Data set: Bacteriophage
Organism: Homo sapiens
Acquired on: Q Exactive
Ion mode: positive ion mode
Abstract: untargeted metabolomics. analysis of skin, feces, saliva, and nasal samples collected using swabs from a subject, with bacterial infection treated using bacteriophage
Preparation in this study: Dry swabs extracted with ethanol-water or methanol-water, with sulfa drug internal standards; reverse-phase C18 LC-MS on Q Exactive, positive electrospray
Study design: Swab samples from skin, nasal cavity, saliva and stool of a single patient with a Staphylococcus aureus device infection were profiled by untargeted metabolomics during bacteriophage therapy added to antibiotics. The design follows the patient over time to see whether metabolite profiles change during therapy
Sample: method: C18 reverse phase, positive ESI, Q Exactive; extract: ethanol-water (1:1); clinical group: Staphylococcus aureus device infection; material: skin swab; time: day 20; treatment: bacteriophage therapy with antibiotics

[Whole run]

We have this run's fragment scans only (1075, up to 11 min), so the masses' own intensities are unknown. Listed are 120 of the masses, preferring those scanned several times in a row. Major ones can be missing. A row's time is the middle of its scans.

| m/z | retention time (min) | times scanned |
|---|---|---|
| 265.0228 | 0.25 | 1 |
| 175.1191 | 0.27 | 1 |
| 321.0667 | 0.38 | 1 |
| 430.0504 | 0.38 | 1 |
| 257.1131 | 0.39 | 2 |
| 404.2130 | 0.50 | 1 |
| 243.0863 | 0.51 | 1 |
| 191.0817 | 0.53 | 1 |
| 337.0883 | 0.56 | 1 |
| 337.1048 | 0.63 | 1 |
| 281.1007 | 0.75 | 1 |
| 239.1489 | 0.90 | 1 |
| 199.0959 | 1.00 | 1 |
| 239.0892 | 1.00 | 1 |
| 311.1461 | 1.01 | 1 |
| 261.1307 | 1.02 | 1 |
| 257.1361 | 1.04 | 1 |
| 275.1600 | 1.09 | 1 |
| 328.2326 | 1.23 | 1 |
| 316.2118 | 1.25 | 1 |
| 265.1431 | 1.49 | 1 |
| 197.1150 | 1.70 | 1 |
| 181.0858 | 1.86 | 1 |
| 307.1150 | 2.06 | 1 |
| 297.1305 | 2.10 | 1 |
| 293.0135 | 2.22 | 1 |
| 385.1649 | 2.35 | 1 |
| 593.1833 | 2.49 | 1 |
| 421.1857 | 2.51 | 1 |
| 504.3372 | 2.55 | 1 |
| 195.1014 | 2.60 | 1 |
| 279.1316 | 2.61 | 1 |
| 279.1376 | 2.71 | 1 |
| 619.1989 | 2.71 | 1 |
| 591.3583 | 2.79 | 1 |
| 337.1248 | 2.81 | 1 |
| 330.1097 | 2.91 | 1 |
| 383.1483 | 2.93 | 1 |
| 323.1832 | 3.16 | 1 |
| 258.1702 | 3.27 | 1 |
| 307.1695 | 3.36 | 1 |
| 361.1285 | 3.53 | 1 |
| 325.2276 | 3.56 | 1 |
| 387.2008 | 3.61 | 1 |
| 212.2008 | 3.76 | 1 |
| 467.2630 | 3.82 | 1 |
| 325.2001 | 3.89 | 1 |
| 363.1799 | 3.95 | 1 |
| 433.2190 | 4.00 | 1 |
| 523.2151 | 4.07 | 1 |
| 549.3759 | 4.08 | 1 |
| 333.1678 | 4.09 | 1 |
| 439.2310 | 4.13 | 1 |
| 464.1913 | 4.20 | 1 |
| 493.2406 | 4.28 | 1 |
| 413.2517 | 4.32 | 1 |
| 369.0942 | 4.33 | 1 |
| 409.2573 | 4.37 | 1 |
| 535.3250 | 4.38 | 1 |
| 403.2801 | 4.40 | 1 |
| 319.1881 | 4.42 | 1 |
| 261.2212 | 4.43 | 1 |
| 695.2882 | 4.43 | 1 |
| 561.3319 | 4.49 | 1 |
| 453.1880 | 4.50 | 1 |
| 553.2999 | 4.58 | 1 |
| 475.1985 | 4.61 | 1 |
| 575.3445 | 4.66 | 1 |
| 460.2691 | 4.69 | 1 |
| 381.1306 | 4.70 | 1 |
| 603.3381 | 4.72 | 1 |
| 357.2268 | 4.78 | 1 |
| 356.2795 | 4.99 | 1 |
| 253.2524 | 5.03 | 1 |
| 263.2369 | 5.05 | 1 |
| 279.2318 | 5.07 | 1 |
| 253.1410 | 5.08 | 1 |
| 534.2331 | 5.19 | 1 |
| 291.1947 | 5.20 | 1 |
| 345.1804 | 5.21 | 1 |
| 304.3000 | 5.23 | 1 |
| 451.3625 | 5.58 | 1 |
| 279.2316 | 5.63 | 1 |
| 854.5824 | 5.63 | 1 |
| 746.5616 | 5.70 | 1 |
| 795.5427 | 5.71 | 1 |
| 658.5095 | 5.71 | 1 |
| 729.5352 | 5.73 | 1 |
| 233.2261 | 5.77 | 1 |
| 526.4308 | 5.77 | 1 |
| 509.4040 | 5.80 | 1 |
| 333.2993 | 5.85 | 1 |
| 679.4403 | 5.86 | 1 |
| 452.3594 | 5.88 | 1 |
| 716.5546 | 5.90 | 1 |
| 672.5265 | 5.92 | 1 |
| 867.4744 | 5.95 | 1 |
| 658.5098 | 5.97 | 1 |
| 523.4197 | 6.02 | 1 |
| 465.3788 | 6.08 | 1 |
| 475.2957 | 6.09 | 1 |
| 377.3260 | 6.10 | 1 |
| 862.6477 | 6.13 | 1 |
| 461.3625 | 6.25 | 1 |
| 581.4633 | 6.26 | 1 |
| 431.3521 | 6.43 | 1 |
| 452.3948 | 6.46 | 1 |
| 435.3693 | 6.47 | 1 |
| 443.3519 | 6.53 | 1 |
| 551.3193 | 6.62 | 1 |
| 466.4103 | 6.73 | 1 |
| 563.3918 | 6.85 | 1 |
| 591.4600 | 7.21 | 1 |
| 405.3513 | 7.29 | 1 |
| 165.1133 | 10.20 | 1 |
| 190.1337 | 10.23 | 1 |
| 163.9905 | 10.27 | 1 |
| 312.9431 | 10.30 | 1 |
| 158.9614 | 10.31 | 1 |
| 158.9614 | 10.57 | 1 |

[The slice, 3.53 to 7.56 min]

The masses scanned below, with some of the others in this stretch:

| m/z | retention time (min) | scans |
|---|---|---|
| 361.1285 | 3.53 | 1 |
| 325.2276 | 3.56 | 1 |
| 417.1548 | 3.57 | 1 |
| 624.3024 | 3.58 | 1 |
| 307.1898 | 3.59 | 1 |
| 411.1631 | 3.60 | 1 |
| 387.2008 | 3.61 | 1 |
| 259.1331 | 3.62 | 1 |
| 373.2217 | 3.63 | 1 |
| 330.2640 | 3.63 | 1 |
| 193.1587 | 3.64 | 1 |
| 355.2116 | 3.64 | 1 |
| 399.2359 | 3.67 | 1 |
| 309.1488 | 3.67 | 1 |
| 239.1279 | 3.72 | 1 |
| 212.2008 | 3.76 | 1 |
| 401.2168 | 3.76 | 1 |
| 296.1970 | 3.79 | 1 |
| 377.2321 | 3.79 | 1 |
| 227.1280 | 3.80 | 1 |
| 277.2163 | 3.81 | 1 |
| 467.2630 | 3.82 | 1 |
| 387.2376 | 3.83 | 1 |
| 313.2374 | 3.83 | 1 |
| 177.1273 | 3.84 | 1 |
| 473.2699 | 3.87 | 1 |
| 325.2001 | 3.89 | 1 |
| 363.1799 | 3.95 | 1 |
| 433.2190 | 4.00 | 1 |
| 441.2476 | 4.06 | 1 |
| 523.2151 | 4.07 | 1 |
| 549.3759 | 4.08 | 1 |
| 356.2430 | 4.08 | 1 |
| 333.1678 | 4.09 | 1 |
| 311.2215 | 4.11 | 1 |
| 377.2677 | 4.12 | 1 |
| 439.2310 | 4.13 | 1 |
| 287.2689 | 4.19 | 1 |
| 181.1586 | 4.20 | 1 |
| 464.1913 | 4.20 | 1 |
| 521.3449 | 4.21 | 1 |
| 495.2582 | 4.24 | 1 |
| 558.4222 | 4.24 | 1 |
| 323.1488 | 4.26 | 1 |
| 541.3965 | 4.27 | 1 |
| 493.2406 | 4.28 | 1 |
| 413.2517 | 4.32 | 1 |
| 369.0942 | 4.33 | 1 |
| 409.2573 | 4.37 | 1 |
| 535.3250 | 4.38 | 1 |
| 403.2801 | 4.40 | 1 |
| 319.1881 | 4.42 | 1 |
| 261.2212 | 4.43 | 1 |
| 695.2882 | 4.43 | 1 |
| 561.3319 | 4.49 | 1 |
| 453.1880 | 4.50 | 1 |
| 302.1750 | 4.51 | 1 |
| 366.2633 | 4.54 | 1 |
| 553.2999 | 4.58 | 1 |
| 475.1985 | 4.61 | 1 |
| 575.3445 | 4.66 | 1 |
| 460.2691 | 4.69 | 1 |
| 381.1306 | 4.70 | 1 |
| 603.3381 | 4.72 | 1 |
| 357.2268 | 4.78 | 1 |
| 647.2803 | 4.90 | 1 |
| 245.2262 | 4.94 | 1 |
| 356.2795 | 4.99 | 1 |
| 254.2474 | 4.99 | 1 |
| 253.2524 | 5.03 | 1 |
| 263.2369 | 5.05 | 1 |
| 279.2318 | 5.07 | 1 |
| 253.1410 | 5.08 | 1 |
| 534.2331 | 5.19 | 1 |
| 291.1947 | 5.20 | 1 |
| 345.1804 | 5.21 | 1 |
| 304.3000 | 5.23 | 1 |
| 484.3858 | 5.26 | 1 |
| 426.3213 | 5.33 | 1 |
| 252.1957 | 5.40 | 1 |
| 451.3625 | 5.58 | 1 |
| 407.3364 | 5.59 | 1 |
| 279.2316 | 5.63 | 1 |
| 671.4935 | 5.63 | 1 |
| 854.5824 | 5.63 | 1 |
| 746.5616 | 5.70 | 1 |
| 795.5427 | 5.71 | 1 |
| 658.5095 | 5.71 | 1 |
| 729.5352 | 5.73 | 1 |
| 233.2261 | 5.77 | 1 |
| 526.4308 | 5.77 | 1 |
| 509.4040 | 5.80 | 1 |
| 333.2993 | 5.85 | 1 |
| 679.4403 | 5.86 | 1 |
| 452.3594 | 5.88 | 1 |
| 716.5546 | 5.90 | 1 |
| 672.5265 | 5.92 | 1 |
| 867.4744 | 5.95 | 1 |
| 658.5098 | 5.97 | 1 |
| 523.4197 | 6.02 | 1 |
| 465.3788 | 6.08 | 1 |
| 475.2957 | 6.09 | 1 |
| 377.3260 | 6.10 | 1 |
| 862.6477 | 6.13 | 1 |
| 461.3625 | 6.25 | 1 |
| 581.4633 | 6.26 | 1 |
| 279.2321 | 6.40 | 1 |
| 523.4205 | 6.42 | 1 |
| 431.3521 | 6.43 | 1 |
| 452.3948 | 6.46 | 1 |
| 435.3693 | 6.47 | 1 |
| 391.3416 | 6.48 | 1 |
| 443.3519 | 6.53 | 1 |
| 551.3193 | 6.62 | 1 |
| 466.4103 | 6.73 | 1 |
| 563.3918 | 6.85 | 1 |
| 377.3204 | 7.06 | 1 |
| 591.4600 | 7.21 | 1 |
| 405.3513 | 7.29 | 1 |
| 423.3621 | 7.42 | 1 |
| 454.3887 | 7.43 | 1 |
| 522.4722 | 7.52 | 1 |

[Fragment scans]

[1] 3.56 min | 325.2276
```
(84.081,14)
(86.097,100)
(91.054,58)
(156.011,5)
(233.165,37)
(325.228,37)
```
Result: [M]+ of Denatonium (C21H29N2O); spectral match. CC[N+](CC)(CC(=O)Nc1c(C)cccc1C)Cc1ccccc1. (Organic acids and derivatives / Carboxylic acids and derivatives).
Fragment ions: m/z 84.081 C5H10N+; m/z 86.097 C5H12N+; m/z 91.054 C7H7+ benzyl/tropylium; m/z 233.165 C14H21N2O+ loss of C7H8; m/z 325.228 C21H29N2O+ (precursor)

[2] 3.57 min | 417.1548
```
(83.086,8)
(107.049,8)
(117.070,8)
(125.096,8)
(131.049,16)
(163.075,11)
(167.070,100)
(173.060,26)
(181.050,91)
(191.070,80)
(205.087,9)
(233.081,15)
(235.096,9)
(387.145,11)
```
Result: Composition C22H25O8+; not identified further. Likely class: Furanoid lignans.
Fragment ions: m/z 83.086 C6H11+; m/z 107.049 C7H7O+; m/z 117.070 C9H9+; m/z 125.096 C8H13O+; m/z 131.049 C9H7O+; m/z 163.075 C10H11O2+; m/z 167.070 C9H11O3+; m/z 173.060 C11H9O2+; m/z 181.050 C9H9O4+; m/z 191.070 C11H11O3+; m/z 205.087 C12H13O3+; m/z 233.081 C13H13O4+; m/z 235.096 C13H15O4+; m/z 387.145 C21H23O7+ loss of CH2O

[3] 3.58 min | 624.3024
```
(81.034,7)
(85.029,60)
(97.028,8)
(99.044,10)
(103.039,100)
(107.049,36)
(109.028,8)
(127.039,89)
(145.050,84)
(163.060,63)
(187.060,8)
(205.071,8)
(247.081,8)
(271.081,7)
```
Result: Likely formula C31H42O12 ([M+NH4]+, ion C31H46NO12+). Likely class: Saccharolipids.
Fragment ions: m/z 81.034 C5H5O+; m/z 85.029 C4H5O2+; m/z 97.028 C5H5O2+; m/z 99.044 C5H7O2+; m/z 103.039 C4H7O3+; m/z 107.049 C7H7O+; m/z 109.028 C6H5O2+; m/z 127.039 C6H7O3+; m/z 145.050 C6H9O4+; m/z 163.060 C6H11O5+; m/z 187.060 C8H11O5+; m/z 205.071 C8H13O6+; m/z 247.081 C10H15O7+; m/z 271.081 C12H15O7+
Possible structures for C31H42O12 [M+NH4]+ (probability): CC(O)(CC(=O)O)CC(=O)OCC1OC(OC(CCCCc2ccc(O)cc2)CCc2ccc(O)cc2)C(O)C(O)C1O (in silico) (15%); not listed (85%)

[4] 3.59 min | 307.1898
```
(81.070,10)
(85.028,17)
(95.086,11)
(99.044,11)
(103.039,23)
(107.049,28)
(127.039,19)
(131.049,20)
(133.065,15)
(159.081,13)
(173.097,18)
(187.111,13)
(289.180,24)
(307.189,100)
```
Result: Formula only (level 4): ion C18H27O4+; adduct uncertain.
Fragment ions: m/z 81.070 C6H9+; m/z 85.028 C4H5O2+; m/z 95.086 C7H11+; m/z 99.044 C5H7O2+; m/z 103.039 C4H7O3+; m/z 107.049 C7H7O+; m/z 127.039 C6H7O3+; m/z 131.049 C9H7O+; m/z 133.065 C9H9O+; m/z 159.081 C11H11O+; m/z 173.097 C12H13O+; m/z 187.111 C13H15O+; m/z 289.180 C18H25O3+ loss of H2O; m/z 307.189 C18H27O4+ (precursor)

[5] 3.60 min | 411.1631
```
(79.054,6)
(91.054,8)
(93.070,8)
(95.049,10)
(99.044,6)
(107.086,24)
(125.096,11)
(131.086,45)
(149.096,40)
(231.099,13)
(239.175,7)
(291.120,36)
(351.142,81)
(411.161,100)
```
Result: Likely formula C18H28O9 ([M+Na]+, ion C18H28NaO9+).
Fragment ions: m/z 79.054 C6H7+; m/z 91.054 C7H7+; m/z 93.070 C7H9+; m/z 95.049 C6H7O+; m/z 99.044 C5H7O2+; m/z 107.086 C8H11+; m/z 125.096 C8H13O+; m/z 131.086 C10H11+; m/z 149.096 C10H13O+; m/z 231.099 C12H16NaO3+; m/z 291.120 C14H20NaO5+; m/z 351.142 C16H24NaO7+ loss of C2H4O2; m/z 411.161 C18H28NaO9+ (precursor)

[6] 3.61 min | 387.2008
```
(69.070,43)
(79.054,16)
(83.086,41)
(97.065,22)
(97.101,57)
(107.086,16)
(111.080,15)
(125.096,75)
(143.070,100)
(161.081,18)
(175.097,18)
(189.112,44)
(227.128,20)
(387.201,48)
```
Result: Composition C19H31O8+; not identified further.
Fragment ions: m/z 69.070 C5H9+; m/z 79.054 C6H7+; m/z 83.086 C6H11+; m/z 97.065 C6H9O+; m/z 97.101 C7H13+; m/z 107.086 C8H11+; m/z 111.080 C7H11O+; m/z 125.096 C8H13O+; m/z 143.070 C7H11O3+; m/z 161.081 C7H13O4+; m/z 175.097 C8H15O4+; m/z 189.112 C9H17O4+; m/z 227.128 C12H19O4+; m/z 387.201 C19H31O8+ (precursor)

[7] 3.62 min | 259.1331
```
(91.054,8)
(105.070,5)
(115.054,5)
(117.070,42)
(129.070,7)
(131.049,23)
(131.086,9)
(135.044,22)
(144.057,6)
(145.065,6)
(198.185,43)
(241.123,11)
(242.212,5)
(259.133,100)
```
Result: Composition C16H19O3+; not identified further.
Fragment ions: m/z 91.054 C7H7+; m/z 105.070 C8H9+; m/z 115.054 C9H7+; m/z 117.070 C9H9+; m/z 129.070 C10H9+; m/z 131.049 C9H7O+; m/z 131.086 C10H11+; m/z 135.044 C8H7O2+; m/z 144.057 C10H8O+•; m/z 145.065 C10H9O+; m/z 241.123 C16H17O2+ loss of H2O; m/z 259.133 C16H19O3+ (precursor)

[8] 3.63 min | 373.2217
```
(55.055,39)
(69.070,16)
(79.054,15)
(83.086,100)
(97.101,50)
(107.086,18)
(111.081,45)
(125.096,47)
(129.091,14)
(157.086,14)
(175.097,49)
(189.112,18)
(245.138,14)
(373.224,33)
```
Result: Best ion formula, uncertain: C19H33O7+.
Fragment ions: m/z 55.055 C4H7+; m/z 69.070 C5H9+; m/z 79.054 C6H7+; m/z 83.086 C6H11+; m/z 97.101 C7H13+; m/z 107.086 C8H11+; m/z 111.081 C7H11O+; m/z 125.096 C8H13O+; m/z 129.091 C7H13O2+; m/z 157.086 C8H13O3+; m/z 175.097 C8H15O4+; m/z 189.112 C9H17O4+; m/z 245.138 C12H21O5+; m/z 373.224 C19H33O7+ (precursor)

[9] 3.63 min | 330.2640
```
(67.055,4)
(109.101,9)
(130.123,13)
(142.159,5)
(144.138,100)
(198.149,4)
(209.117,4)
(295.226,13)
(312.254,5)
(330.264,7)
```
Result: Best ion formula, uncertain: C18H36NO4+.
Fragment ions: m/z 67.055 C5H7+; m/z 109.101 C8H13+; m/z 130.123 C7H16NO+; m/z 142.159 C9H20N+; m/z 144.138 C8H18NO+; m/z 198.149 C11H20NO2+; m/z 295.226 C18H31O3+ loss of H2O + NH3; m/z 312.254 C18H34NO3+ loss of H2O; m/z 330.264 C18H36NO4+ (precursor)

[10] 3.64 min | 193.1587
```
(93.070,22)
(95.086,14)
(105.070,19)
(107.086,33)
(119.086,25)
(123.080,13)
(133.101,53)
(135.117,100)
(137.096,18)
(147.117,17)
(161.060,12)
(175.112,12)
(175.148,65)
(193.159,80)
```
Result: Likely formula C13H20O ([M+H]+, ion C13H21O+).
Fragment ions: m/z 93.070 C7H9+; m/z 95.086 C7H11+ loss of C6H10O; m/z 105.070 C8H9+ loss of C5H12O; m/z 107.086 C8H11+ loss of C5H10O; m/z 119.086 C9H11+ loss of C4H10O; m/z 123.080 C8H11O+ loss of C5H10; m/z 133.101 C10H13+ loss of C3H8O; m/z 135.117 C10H15+ loss of C3H6O; m/z 137.096 C9H13O+ loss of C4H8; m/z 147.117 C11H15+ loss of C2H6O; m/z 175.148 C13H19+ loss of H2O; m/z 193.159 C13H21O+ (precursor)
Possible structures for C13H20O [M+H]+ (probability): Ionone, CC(=O)C=CC1C(C)=CCCC1(C)C (10%); 1-(3-methyl-6-prop-1-en-2-ylcyclohex-2-en-1-yl)propan-2-one, C=C(C)C1CCC(C)=CC1CC(C)=O (5%); pseudoionone, CC(=O)C=CC=C(C)CCC=C(C)C (4%); not listed (81%)

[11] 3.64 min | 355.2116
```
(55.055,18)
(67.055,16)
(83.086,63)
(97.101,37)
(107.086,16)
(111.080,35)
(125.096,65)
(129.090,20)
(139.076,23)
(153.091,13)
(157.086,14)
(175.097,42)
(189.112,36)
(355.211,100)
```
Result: Best ion formula, uncertain: C19H31O6+.
Fragment ions: m/z 55.055 C4H7+; m/z 67.055 C5H7+; m/z 83.086 C6H11+; m/z 97.101 C7H13+; m/z 107.086 C8H11+; m/z 111.080 C7H11O+; m/z 125.096 C8H13O+; m/z 129.090 C7H13O2+; m/z 139.076 C8H11O2+; m/z 153.091 C9H13O2+; m/z 157.086 C8H13O3+; m/z 175.097 C8H15O4+; m/z 189.112 C9H17O4+; m/z 355.211 C19H31O6+ (precursor)

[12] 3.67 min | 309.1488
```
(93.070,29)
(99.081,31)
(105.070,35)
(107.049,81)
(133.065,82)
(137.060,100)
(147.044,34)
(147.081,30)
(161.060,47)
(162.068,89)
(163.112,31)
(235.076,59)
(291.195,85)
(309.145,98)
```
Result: Composition C20H21O3+; not identified further.
Fragment ions: m/z 93.070 C7H9+; m/z 99.081 C6H11O+; m/z 105.070 C8H9+; m/z 107.049 C7H7O+; m/z 133.065 C9H9O+; m/z 137.060 C8H9O2+; m/z 147.044 C9H7O2+; m/z 147.081 C10H11O+; m/z 161.060 C10H9O2+; m/z 162.068 C10H10O2+•; m/z 163.112 C11H15O+; m/z 235.076 C16H11O2+ loss of C4H10O; m/z 309.145 C20H21O3+ (precursor)

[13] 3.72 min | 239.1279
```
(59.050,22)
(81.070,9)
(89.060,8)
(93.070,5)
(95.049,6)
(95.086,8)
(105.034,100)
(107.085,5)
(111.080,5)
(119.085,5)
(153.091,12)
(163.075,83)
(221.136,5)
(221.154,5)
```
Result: Likely formula C13H18O4 ([M+H]+, ion C13H19O4+). Likely class: Benzene and substituted derivatives.
Fragment ions: m/z 59.050 C3H7O+; m/z 81.070 C6H9+; m/z 89.060 C4H9O2+; m/z 93.070 C7H9+; m/z 95.049 C6H7O+; m/z 95.086 C7H11+; m/z 105.034 C7H5O+; m/z 107.085 C8H11+; m/z 111.080 C7H11O+; m/z 119.085 C9H11+; m/z 153.091 C9H13O2+ loss of C4H6O2; m/z 163.075 C10H11O2+ loss of C3H8O2
Possible structures for C13H18O4 [M+H]+ (probability): 1-(2-hydroxypropoxy)propan-2-yl benzoate, CC(O)COCC(C)OC(=O)c1ccccc1 (10%); not listed (90%)

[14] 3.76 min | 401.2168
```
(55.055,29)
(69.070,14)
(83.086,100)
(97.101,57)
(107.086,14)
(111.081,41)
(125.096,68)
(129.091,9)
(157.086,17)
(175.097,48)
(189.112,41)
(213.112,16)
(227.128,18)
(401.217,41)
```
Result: Best ion formula, uncertain: C20H33O8+.
Fragment ions: m/z 55.055 C4H7+; m/z 69.070 C5H9+; m/z 83.086 C6H11+; m/z 97.101 C7H13+; m/z 107.086 C8H11+; m/z 111.081 C7H11O+; m/z 125.096 C8H13O+; m/z 129.091 C7H13O2+; m/z 157.086 C8H13O3+; m/z 175.097 C8H15O4+; m/z 189.112 C9H17O4+; m/z 213.112 C11H17O4+; m/z 227.128 C12H19O4+; m/z 401.217 C20H33O8+ (precursor)

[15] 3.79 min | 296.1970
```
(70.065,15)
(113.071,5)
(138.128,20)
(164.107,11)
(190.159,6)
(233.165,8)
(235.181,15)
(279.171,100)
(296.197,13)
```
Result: Likely formula C15H25N3O3 ([M+H]+, ion C15H26N3O3+).
Fragment ions: m/z 70.065 C4H8N+; m/z 113.071 C5H9N2O+; m/z 138.128 C9H16N+; m/z 164.107 C10H14NO+; m/z 190.159 C13H20N+; m/z 233.165 C14H21N2O+ loss of CH5NO2; m/z 235.181 C14H23N2O+ loss of CH3NO2; m/z 279.171 C15H23N2O3+ loss of NH3; m/z 296.197 C15H26N3O3+ (precursor)

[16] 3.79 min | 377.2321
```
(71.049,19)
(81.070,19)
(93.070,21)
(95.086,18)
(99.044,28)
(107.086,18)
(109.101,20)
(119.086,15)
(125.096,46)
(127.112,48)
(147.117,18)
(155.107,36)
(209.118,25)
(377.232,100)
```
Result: Best ion formula, uncertain: C22H33O5+.
Fragment ions: m/z 71.049 C4H7O+; m/z 81.070 C6H9+; m/z 93.070 C7H9+; m/z 95.086 C7H11+; m/z 99.044 C5H7O2+; m/z 107.086 C8H11+; m/z 109.101 C8H13+; m/z 119.086 C9H11+; m/z 125.096 C8H13O+; m/z 127.112 C8H15O+; m/z 147.117 C11H15+; m/z 155.107 C9H15O2+; m/z 209.118 C12H17O3+; m/z 377.232 C22H33O5+ (precursor)

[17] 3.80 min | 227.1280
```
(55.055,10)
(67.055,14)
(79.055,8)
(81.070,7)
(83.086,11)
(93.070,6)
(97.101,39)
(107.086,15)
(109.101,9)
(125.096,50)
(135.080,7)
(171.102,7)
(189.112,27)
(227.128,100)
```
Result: Composition C12H19O4+; not identified further. May be an in-source fragment.
Fragment ions: m/z 55.055 C4H7+; m/z 67.055 C5H7+; m/z 79.055 C6H7+; m/z 81.070 C6H9+; m/z 83.086 C6H11+; m/z 93.070 C7H9+; m/z 97.101 C7H13+; m/z 107.086 C8H11+; m/z 109.101 C8H13+; m/z 125.096 C8H13O+; m/z 135.080 C9H11O+ loss of C3H8O3; m/z 171.102 C9H15O3+ loss of C3H4O; m/z 189.112 C9H17O4+ loss of C3H2; m/z 227.128 C12H19O4+ (precursor)

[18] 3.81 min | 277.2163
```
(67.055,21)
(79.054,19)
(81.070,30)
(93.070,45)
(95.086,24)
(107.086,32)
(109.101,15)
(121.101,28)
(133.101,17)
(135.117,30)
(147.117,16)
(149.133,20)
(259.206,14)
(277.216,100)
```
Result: Composition C18H29O2+; not identified further.
Fragment ions: m/z 67.055 C5H7+; m/z 79.054 C6H7+; m/z 81.070 C6H9+; m/z 93.070 C7H9+; m/z 95.086 C7H11+; m/z 107.086 C8H11+; m/z 109.101 C8H13+; m/z 121.101 C9H13+; m/z 133.101 C10H13+; m/z 135.117 C10H15+; m/z 147.117 C11H15+; m/z 149.133 C11H17+; m/z 259.206 C18H27O+ loss of H2O; m/z 277.216 C18H29O2+ (precursor)

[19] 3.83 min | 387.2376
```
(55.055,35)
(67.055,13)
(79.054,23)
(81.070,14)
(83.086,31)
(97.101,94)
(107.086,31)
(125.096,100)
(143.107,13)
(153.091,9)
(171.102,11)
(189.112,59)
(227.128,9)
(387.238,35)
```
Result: Composition C20H35O7+; not identified further.
Fragment ions: m/z 55.055 C4H7+; m/z 67.055 C5H7+; m/z 79.054 C6H7+; m/z 81.070 C6H9+; m/z 83.086 C6H11+; m/z 97.101 C7H13+; m/z 107.086 C8H11+; m/z 125.096 C8H13O+; m/z 143.107 C8H15O2+; m/z 153.091 C9H13O2+; m/z 171.102 C9H15O3+; m/z 189.112 C9H17O4+; m/z 227.128 C12H19O4+; m/z 387.238 C20H35O7+ (precursor)

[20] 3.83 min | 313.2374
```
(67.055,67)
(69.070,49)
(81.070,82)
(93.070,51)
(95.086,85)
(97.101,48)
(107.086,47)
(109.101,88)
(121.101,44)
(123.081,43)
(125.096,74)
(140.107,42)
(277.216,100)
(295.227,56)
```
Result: Composition C18H33O4+; not identified further.
Fragment ions: m/z 67.055 C5H7+; m/z 69.070 C5H9+; m/z 81.070 C6H9+; m/z 93.070 C7H9+; m/z 95.086 C7H11+; m/z 97.101 C7H13+; m/z 107.086 C8H11+; m/z 109.101 C8H13+; m/z 121.101 C9H13+; m/z 123.081 C8H11O+; m/z 125.096 C8H13O+; m/z 277.216 C18H29O2+ loss of 2 H2O; m/z 295.227 C18H31O3+ loss of H2O

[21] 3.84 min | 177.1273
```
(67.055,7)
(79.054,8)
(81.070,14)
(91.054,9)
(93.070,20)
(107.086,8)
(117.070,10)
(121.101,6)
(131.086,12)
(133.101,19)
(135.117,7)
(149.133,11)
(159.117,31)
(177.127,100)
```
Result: Composition C12H17O+; not identified further.
Fragment ions: m/z 67.055 C5H7+; m/z 79.054 C6H7+ loss of C6H10O; m/z 81.070 C6H9+ loss of C6H8O; m/z 91.054 C7H7+ loss of C5H10O; m/z 93.070 C7H9+ loss of C5H8O; m/z 107.086 C8H11+ loss of C4H6O; m/z 117.070 C9H9+ loss of C3H8O; m/z 121.101 C9H13+ loss of C3H4O; m/z 131.086 C10H11+ loss of C2H6O; m/z 133.101 C10H13+ loss of C2H4O; m/z 135.117 C10H15+ loss of C2H2O; m/z 149.133 C11H17+ loss of CO; m/z 159.117 C12H15+ loss of H2O; m/z 177.127 C12H17O+ (precursor)

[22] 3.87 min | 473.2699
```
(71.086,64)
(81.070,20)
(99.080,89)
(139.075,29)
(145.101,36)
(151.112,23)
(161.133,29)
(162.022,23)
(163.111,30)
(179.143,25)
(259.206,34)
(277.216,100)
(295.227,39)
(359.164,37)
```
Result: Fragments with one fitting formula: 161.133 C12H17+, 151.112 C10H15O+, 145.101 C11H13+, 99.080 C6H11O+, 81.070 C6H9+, 71.086 C5H11+. Formula candidates: C31H37O4+, score 0.18.

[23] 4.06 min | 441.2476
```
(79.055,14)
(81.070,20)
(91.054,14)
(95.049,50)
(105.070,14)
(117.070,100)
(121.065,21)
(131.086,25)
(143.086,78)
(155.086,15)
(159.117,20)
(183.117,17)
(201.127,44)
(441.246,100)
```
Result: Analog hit: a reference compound | C=CC1(C)CC(OC(=O)C(=C)C(O)CO)C(C(=C)C(=O)OC)C(O)C1C(=C)CO | [M+H]+ | delta +30.0470 | +C2H6. That gives C23H36O8 ([M+H]+). The formula is firmer than the structure.
Fragment ions: m/z 79.055 C6H7+; m/z 81.070 C6H9+; m/z 91.054 C7H7+; m/z 95.049 C6H7O+; m/z 105.070 C8H9+; m/z 117.070 C9H9+; m/z 121.065 C8H9O+; m/z 131.086 C10H11+; m/z 143.086 C11H11+; m/z 155.086 C12H11+; m/z 159.117 C12H15+; m/z 183.117 C14H15+; m/z 201.127 C14H17O+; m/z 441.246 C23H37O8+ (precursor)

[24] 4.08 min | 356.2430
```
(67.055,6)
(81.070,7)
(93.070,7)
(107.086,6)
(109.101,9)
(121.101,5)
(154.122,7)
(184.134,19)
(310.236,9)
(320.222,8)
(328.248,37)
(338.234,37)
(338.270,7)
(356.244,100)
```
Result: Composition C19H34NO5+; not identified further.
Fragment ions: m/z 67.055 C5H7+; m/z 81.070 C6H9+; m/z 93.070 C7H9+; m/z 107.086 C8H11+; m/z 109.101 C8H13+; m/z 121.101 C9H13+; m/z 154.122 C9H16NO+; m/z 184.134 C10H18NO2+; m/z 320.222 C19H30NO3+ loss of 2 H2O; m/z 328.248 C18H34NO4+ loss of CO; m/z 356.244 C19H34NO5+ (precursor)

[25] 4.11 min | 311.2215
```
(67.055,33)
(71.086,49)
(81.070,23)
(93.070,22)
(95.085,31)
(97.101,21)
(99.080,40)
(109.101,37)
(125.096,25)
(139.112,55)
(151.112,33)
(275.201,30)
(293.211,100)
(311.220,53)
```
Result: Level 3: related to FA 18:3;O, with +O (+15.9949 Da). So [M+H]+ of C18H30O4. Reads as an extra oxygen (hydroxylated or oxidized form). The formula is firmer than the structure.
Fragment ions: m/z 67.055 C5H7+; m/z 71.086 C5H11+; m/z 81.070 C6H9+; m/z 93.070 C7H9+; m/z 95.085 C7H11+; m/z 97.101 C7H13+; m/z 99.080 C6H11O+; m/z 109.101 C8H13+; m/z 125.096 C8H13O+; m/z 139.112 C9H15O+; m/z 151.112 C10H15O+; m/z 293.211 C18H29O3+ loss of H2O; m/z 311.220 C18H31O4+ (precursor)

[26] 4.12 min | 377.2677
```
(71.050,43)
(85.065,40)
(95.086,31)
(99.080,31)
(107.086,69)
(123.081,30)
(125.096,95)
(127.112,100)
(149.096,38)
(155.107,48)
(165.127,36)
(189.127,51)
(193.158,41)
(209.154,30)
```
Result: Formula candidates: C23H37O4+, score 0.74. Assuming C23H37O4+: assigned product ions: 209.154 C13H21O2+, 193.158 C13H21O+, 189.127 C13H17O+, 165.127 C11H17O+, 155.107 C9H15O2+, 149.096 C10H13O+, 127.112 C8H15O+, 125.096 C8H13O+, 123.081 C8H11O+, 107.086 C8H11+, 99.080 C6H11O+, 95.086 C7H11+, 85.065 C5H9O+, 71.050 C4H7O+. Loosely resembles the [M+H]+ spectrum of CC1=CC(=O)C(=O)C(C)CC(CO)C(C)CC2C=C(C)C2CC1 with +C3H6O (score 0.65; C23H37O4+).

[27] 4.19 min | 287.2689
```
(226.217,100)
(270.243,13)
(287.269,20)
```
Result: Likely formula C16H34N2O2 ([M+H]+, ion C16H35N2O2+).
Fragment ions: m/z 226.217 C14H28NO+ loss of C2H7NO; m/z 270.243 C16H32NO2+ loss of NH3; m/z 287.269 C16H35N2O2+ (precursor)
Possible structures for C16H34N2O2 [M+H]+ (probability): N-[2-(2-hydroxyethylamino)ethyl]dodecanamide, CCCCCCCCCCCC(=O)NCCNCCO (23%); not listed (77%)

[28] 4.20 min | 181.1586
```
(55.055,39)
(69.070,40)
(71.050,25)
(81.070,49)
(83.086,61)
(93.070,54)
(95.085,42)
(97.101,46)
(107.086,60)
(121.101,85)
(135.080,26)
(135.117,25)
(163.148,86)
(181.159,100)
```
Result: Composition C12H21O+; not identified further.
Fragment ions: m/z 55.055 C4H7+; m/z 69.070 C5H9+; m/z 71.050 C4H7O+; m/z 81.070 C6H9+; m/z 83.086 C6H11+ loss of C6H10O; m/z 93.070 C7H9+ loss of C5H12O; m/z 95.085 C7H11+ loss of C5H10O; m/z 97.101 C7H13+ loss of C5H8O; m/z 107.086 C8H11+ loss of C4H10O; m/z 121.101 C9H13+ loss of C3H8O; m/z 135.117 C10H15+ loss of C2H6O; m/z 163.148 C12H19+ loss of H2O; m/z 181.159 C12H21O+ (precursor)

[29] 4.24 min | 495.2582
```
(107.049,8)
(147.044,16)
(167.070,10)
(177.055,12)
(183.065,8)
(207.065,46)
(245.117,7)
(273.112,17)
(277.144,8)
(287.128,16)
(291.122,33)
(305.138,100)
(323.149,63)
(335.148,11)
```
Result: Composition C26H39O9+; not identified further.
Fragment ions: m/z 107.049 C7H7O+; m/z 147.044 C9H7O2+; m/z 167.070 C9H11O3+; m/z 177.055 C10H9O3+; m/z 183.065 C9H11O4+; m/z 207.065 C11H11O4+; m/z 245.117 C15H17O3+; m/z 273.112 C16H17O4+; m/z 277.144 C16H21O4+; m/z 287.128 C17H19O4+; m/z 291.122 C16H19O5+; m/z 305.138 C17H21O5+; m/z 323.149 C17H23O6+

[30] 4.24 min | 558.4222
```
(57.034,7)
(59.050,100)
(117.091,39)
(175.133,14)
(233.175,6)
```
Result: Likely PPG (9), CC(O)COC(C)COC(C)COC(C)COC(C)COC(C)COC(C)COC(C)COC(C)CO (C27H56O10, [M+NH4]+). Likely class: Organooxygen compounds.
Fragment ions: m/z 57.034 C3H5O+; m/z 59.050 C3H7O+; m/z 117.091 C6H13O2+; m/z 175.133 C9H19O3+; m/z 233.175 C12H25O4+
Possible structures for C27H56O10 [M+NH4]+ (probability): PPG (9), CC(O)COC(C)COC(C)COC(C)COC(C)COC(C)COC(C)COC(C)COC(C)CO (89%); not listed (11%)

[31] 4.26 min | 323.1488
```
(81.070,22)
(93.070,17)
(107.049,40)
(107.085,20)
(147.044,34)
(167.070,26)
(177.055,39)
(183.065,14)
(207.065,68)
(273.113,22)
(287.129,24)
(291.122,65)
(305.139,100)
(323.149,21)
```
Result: Composition C17H23O6+; not identified further.
Fragment ions: m/z 81.070 C6H9+; m/z 93.070 C7H9+; m/z 107.049 C7H7O+; m/z 107.085 C8H11+; m/z 147.044 C9H7O2+; m/z 167.070 C9H11O3+; m/z 177.055 C10H9O3+; m/z 183.065 C9H11O4+; m/z 207.065 C11H11O4+; m/z 273.113 C16H17O4+; m/z 287.129 C17H19O4+ loss of 2 H2O; m/z 291.122 C16H19O5+ loss of CH4O; m/z 305.139 C17H21O5+ loss of H2O; m/z 323.149 C17H23O6+ (precursor)

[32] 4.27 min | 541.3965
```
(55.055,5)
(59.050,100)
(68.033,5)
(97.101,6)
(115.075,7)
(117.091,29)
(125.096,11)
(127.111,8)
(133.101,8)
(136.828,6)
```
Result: Appears at about the same time as scan 30, and together they fit one molecule, C27H56O10, as [M+NH4]+ there and [M+H]+ here. Tentatively PPG (9), CC(O)COC(C)COC(C)COC(C)COC(C)COC(C)COC(C)COC(C)COC(C)CO (C27H56O10, [M+H]+). Likely class: Organooxygen compounds.
Fragment ions: m/z 55.055 C4H7+; m/z 59.050 C3H7O+; m/z 97.101 C7H13+; m/z 115.075 C6H11O2+; m/z 117.091 C6H13O2+; m/z 125.096 C8H13O+; m/z 127.111 C8H15O+; m/z 133.101 C10H13+
Possible structures for C27H56O10 [M+H]+ (probability): PPG (9), CC(O)COC(C)COC(C)COC(C)COC(C)COC(C)COC(C)COC(C)COC(C)CO (59%); not listed (41%)

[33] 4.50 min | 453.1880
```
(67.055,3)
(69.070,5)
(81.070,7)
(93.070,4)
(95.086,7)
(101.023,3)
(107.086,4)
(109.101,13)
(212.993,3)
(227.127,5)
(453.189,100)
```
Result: Best ion formula, uncertain: C24H30NaO7+.
Fragment ions: m/z 67.055 C5H7+; m/z 69.070 C5H9+; m/z 81.070 C6H9+; m/z 93.070 C7H9+; m/z 95.086 C7H11+; m/z 101.023 C4H5O3+; m/z 107.086 C8H11+; m/z 109.101 C8H13+; m/z 453.189 C24H30NaO7+ (precursor)

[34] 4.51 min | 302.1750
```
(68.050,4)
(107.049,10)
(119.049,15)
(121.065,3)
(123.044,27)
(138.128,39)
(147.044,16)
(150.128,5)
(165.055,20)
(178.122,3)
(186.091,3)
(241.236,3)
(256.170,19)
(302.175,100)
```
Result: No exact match. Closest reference: a known compound, O=C(O)C(Cc1ccc(O)cc1)NCCCc1ccccc1 ([M+H]+ 300.1594), shifted by +2.0157 (+H2). Ion C18H24NO3+, neutral C18H23NO3. The link is tentative.
Fragment ions: m/z 119.049 C8H7O+; m/z 121.065 C8H9O+; m/z 123.044 C7H7O2+; m/z 138.128 C9H16N+; m/z 147.044 C9H7O2+; m/z 165.055 C9H9O3+; m/z 256.170 C17H22NO+ loss of CH2O2; m/z 302.175 C18H24NO3+ (precursor)

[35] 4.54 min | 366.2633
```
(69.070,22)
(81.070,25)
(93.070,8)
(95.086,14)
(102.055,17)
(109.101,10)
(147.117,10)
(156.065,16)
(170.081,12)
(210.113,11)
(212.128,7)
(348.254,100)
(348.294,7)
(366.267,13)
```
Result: Likely formula C21H35NO4 ([M+H]+, ion C21H36NO4+).
Fragment ions: m/z 69.070 C5H9+; m/z 81.070 C6H9+; m/z 93.070 C7H9+; m/z 95.086 C7H11+; m/z 102.055 C4H8NO2+; m/z 109.101 C8H13+; m/z 147.117 C11H15+; m/z 156.065 C7H10NO3+; m/z 170.081 C8H12NO3+; m/z 210.113 C11H16NO3+; m/z 212.128 C11H18NO3+; m/z 348.254 C21H34NO3+ loss of H2O; m/z 366.267 C21H36NO4+ (precursor)

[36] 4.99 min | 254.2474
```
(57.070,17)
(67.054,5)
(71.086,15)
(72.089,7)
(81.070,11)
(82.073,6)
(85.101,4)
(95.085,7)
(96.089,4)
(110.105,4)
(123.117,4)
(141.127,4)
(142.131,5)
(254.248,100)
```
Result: Composition C16H32NO+; not identified further.
Fragment ions: m/z 57.070 C4H9+; m/z 67.054 C5H7+; m/z 71.086 C5H11+; m/z 81.070 C6H9+; m/z 85.101 C6H13+; m/z 95.085 C7H11+; m/z 123.117 C9H15+; m/z 141.127 C9H17O+; m/z 254.248 C16H32NO+ (precursor)

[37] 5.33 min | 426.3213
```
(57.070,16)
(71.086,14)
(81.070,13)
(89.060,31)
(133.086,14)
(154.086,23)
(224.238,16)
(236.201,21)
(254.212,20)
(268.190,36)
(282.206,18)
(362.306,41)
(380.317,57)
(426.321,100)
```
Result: Composition C24H44NO5+; not identified further.
Fragment ions: m/z 57.070 C4H9+; m/z 71.086 C5H11+; m/z 81.070 C6H9+; m/z 154.086 C8H12NO2+; m/z 224.238 C15H30N+; m/z 236.201 C15H26NO+; m/z 254.212 C15H28NO2+; m/z 268.190 C15H26NO3+; m/z 282.206 C16H28NO3+; m/z 362.306 C23H40NO2+ loss of CH2O2 + H2O; m/z 380.317 C23H42NO3+ loss of CH2O2; m/z 426.321 C24H44NO5+ (precursor)

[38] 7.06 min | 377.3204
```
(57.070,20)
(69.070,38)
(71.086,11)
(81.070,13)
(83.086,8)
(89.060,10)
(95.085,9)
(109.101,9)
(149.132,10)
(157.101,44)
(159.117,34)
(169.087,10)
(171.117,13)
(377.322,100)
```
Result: Composition C28H41+; not identified further. This ion alone may not settle the call.
Fragment ions: m/z 57.070 C4H9+; m/z 69.070 C5H9+; m/z 71.086 C5H11+; m/z 81.070 C6H9+; m/z 83.086 C6H11+; m/z 95.085 C7H11+; m/z 109.101 C8H13+; m/z 149.132 C11H17+; m/z 157.101 C12H13+; m/z 159.117 C12H15+; m/z 171.117 C13H15+; m/z 377.322 C28H41+ (precursor)

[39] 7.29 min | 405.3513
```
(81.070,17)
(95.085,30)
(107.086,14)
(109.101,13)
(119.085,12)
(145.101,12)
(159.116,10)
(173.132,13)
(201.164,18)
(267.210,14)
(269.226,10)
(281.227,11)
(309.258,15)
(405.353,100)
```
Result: Best ion formula, uncertain: C30H45+.
Fragment ions: m/z 81.070 C6H9+; m/z 95.085 C7H11+; m/z 107.086 C8H11+; m/z 109.101 C8H13+; m/z 119.085 C9H11+; m/z 145.101 C11H13+; m/z 159.116 C12H15+; m/z 173.132 C13H17+; m/z 201.164 C15H21+; m/z 267.210 C20H27+; m/z 269.226 C20H29+; m/z 281.227 C21H29+; m/z 309.258 C23H33+ loss of C7H12; m/z 405.353 C30H45+ (precursor)

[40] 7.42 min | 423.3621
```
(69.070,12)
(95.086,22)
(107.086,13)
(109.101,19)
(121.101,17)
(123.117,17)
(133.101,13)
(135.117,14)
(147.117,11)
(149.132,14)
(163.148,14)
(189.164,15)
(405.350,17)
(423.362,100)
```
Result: Composition C30H47O+; not identified further. Likely class: Prenol lipids.
Fragment ions: m/z 69.070 C5H9+; m/z 95.086 C7H11+; m/z 107.086 C8H11+; m/z 109.101 C8H13+; m/z 121.101 C9H13+; m/z 123.117 C9H15+; m/z 133.101 C10H13+; m/z 135.117 C10H15+; m/z 147.117 C11H15+; m/z 149.132 C11H17+; m/z 163.148 C12H19+; m/z 189.164 C14H21+; m/z 405.350 C30H45+ loss of H2O; m/z 423.362 C30H47O+ (precursor)

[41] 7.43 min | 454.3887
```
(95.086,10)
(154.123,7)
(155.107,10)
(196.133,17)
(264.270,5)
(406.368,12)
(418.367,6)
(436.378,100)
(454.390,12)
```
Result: Composition C27H52NO4+; not identified further.
Fragment ions: m/z 95.086 C7H11+; m/z 154.123 C9H16NO+; m/z 155.107 C9H15O2+; m/z 196.133 C11H18NO2+; m/z 406.368 C26H48NO2+ loss of CH4O2; m/z 418.367 C27H48NO2+ loss of 2 H2O; m/z 436.378 C27H50NO3+ loss of H2O; m/z 454.390 C27H52NO4+ (precursor)

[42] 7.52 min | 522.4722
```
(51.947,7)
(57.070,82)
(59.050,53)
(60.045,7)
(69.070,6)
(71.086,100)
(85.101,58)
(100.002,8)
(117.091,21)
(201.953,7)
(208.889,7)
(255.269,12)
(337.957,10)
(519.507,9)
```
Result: Likely formula C29H60O6 ([M+NH4]+, ion C29H64NO6+). Likely class: Organooxygen compounds.
Fragment ions: m/z 57.070 C4H9+; m/z 59.050 C3H7O+; m/z 69.070 C5H9+; m/z 71.086 C5H11+; m/z 85.101 C6H13+; m/z 117.091 C6H13O2+; m/z 255.269 C17H35O+
Possible structures for C29H60O6 [M+NH4]+ (probability): CCCCCCCCCCCCCCOCC(C)OCC(C)OCC(C)OCC(C)OCC(C)O (in silico) (15%); not listed (85%)

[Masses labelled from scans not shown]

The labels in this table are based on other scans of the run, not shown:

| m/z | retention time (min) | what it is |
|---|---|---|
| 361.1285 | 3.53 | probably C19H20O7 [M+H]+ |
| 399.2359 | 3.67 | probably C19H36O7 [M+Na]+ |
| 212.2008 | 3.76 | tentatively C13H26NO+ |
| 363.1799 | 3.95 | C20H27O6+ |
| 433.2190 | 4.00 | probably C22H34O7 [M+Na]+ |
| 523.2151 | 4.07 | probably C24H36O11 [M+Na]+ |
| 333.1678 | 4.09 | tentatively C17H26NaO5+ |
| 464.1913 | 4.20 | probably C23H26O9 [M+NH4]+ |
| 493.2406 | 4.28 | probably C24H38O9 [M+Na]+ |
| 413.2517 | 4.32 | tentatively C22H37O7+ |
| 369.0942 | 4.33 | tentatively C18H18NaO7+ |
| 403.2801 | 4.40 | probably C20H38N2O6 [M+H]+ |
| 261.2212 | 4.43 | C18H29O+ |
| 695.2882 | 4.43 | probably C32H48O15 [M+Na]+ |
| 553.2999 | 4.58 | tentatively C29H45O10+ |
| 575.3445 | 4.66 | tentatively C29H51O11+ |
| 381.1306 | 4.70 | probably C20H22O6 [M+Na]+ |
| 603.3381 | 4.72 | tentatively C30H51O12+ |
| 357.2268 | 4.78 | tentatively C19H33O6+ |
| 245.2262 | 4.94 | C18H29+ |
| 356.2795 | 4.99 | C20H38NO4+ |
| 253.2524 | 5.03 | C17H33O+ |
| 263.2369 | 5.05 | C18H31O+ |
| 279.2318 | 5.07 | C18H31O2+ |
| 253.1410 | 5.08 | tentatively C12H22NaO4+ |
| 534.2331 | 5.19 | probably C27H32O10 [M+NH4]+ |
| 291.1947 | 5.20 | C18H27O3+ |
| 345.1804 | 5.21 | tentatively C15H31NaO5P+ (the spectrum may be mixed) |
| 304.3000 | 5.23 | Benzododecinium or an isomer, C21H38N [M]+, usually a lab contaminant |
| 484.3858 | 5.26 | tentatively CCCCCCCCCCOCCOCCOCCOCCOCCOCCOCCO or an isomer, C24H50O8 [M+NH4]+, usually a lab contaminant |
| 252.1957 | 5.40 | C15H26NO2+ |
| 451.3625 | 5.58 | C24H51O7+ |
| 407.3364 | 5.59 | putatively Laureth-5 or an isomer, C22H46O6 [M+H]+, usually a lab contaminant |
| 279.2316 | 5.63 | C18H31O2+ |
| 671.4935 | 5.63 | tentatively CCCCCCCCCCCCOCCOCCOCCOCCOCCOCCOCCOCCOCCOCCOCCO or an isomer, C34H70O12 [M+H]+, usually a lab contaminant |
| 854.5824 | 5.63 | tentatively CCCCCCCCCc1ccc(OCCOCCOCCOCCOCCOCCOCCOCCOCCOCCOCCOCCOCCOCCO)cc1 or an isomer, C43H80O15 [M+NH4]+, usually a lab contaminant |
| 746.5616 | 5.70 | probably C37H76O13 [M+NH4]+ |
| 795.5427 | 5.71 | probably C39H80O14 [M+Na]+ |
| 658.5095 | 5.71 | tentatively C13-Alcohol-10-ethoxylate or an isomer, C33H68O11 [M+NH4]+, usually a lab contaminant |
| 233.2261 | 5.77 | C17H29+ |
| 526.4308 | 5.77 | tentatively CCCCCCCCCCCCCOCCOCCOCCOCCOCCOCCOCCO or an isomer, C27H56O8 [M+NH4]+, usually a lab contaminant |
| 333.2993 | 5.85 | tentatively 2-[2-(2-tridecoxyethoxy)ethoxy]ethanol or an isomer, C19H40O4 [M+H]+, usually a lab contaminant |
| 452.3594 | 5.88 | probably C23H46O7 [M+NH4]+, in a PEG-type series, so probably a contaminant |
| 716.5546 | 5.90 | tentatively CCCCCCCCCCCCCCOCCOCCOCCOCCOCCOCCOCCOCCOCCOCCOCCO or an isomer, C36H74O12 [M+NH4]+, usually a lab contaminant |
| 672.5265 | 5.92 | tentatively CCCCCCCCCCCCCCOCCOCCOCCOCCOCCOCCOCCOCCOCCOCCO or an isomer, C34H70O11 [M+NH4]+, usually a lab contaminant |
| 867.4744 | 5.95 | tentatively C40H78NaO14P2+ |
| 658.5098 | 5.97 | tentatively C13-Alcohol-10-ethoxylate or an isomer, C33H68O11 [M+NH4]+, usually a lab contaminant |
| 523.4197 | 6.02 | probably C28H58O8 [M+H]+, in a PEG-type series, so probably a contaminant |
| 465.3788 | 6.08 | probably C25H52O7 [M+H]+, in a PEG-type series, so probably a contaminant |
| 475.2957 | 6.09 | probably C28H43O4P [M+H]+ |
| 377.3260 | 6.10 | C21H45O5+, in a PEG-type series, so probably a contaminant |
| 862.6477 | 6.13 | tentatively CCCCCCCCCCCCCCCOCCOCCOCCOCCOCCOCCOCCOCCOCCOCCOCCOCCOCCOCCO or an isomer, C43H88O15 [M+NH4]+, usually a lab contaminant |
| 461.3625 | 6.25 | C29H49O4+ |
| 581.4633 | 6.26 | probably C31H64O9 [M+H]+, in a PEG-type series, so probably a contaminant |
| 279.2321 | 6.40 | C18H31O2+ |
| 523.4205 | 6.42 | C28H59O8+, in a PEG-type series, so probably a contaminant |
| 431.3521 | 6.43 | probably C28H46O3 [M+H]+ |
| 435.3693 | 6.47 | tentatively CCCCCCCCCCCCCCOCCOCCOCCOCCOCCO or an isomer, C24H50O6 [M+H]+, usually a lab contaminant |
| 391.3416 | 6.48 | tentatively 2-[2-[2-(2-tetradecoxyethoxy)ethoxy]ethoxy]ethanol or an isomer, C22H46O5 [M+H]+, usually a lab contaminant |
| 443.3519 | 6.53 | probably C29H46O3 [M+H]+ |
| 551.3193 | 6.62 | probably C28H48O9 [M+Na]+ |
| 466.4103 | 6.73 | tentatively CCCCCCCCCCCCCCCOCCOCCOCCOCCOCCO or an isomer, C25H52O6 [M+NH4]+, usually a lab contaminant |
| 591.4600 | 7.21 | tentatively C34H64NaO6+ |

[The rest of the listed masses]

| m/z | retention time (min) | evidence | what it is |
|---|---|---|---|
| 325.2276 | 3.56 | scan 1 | putatively Denatonium, C21H29N2O [M]+, usually a lab contaminant |
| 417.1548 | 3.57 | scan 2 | C22H25O8+ |
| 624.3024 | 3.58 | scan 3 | probably C31H42O12 [M+NH4]+ |
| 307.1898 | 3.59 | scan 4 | C18H27O4+ |
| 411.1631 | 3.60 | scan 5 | probably C18H28O9 [M+Na]+ |
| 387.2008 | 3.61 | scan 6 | C19H31O8+ |
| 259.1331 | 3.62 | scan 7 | C16H19O3+ |
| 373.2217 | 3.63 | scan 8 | tentatively C19H33O7+ |
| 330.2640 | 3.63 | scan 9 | tentatively C18H36NO4+ |
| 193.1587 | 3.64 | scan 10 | probably C13H20O [M+H]+ |
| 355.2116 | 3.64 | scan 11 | tentatively C19H31O6+ |
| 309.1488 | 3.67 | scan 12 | C20H21O3+ |
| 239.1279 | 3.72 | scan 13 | probably C13H18O4 [M+H]+ |
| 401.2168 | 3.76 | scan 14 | tentatively C20H33O8+ |
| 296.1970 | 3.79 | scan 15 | probably C15H25N3O3 [M+H]+ |
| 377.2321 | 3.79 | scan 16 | tentatively C22H33O5+ |
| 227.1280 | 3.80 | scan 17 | C12H19O4+ |
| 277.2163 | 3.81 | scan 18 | C18H29O2+ |
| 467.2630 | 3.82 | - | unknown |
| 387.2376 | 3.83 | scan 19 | C20H35O7+ |
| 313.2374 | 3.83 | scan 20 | C18H33O4+ |
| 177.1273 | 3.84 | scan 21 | C12H17O+ |
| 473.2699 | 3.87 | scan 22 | unknown |
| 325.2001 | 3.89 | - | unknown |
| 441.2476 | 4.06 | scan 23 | probably C23H36O8 [M+H]+ |
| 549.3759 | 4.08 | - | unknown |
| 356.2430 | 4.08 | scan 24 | C19H34NO5+ |
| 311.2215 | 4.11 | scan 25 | probably C18H30O4 [M+H]+ |
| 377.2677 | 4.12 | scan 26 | unknown |
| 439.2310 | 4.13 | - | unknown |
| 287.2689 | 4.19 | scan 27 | probably C16H34N2O2 [M+H]+ |
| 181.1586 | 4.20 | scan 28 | C12H21O+ |
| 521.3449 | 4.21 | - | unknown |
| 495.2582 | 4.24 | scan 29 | C26H39O9+ |
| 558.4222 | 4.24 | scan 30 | likely PPG (9), C27H56O10 [M+NH4]+, usually a lab contaminant |
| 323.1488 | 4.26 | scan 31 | C17H23O6+ |
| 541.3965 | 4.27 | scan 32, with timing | probably [M+H]+ of the molecule that gives 558.4222 (likely PPG (9)), usually a lab contaminant |
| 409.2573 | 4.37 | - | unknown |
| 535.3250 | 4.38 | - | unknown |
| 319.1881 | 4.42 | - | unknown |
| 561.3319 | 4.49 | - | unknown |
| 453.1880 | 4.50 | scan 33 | tentatively C24H30NaO7+ |
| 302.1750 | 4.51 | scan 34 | probably C18H23NO3 [M+H]+ |
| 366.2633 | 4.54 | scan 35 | probably C21H35NO4 [M+H]+ |
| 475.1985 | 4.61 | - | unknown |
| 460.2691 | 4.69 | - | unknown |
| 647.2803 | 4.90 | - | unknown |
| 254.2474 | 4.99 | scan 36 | C16H32NO+ |
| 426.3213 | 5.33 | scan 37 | C24H44NO5+ |
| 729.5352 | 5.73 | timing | probably [M+H]+ of the molecule that gives 746.5616 (C37H76O13) |
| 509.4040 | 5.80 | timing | probably [M+H]+ of the molecule that gives 526.4308 (tentatively CCCCCCCCCCCCCOCCOCCOCCOCCOCCOCCOCCO or an isomer), usually a lab contaminant |
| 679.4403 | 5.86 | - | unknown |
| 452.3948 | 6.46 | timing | probably [M+NH4]+ of the molecule that gives 435.3693 (tentatively CCCCCCCCCCCCCCOCCOCCOCCOCCOCCO or an isomer), usually a lab contaminant |
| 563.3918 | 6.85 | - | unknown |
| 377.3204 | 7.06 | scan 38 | probably C28H41+ |
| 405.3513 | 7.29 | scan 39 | tentatively C30H45+ |
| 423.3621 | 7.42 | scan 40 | C30H47O+ |
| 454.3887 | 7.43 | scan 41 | C27H52NO4+ |
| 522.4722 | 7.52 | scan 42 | probably C29H60O6 [M+NH4]+ |

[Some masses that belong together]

- At 4.24 min, 2 masses probably come from one molecule, likely PPG (9) (C27H56O10), usually a lab contaminant: 558.4222 [M+NH4]+ and 541.3965 [M+H]+.
- At 5.70 min, 2 masses probably come from one molecule, C37H76O13: 746.5616 [M+NH4]+ and 729.5352 [M+H]+.
- At 5.77 min, 2 masses probably come from one molecule, tentatively CCCCCCCCCCCCCOCCOCCOCCOCCOCCOCCOCCO or an isomer (C27H56O8), usually a lab contaminant: 526.4308 [M+NH4]+ and 509.4040 [M+H]+.
- At 6.47 min, 2 masses probably come from one molecule, tentatively CCCCCCCCCCCCCCOCCOCCOCCOCCOCCO or an isomer (C24H50O6), usually a lab contaminant: 435.3693 [M+H]+ and 452.3948 [M+NH4]+.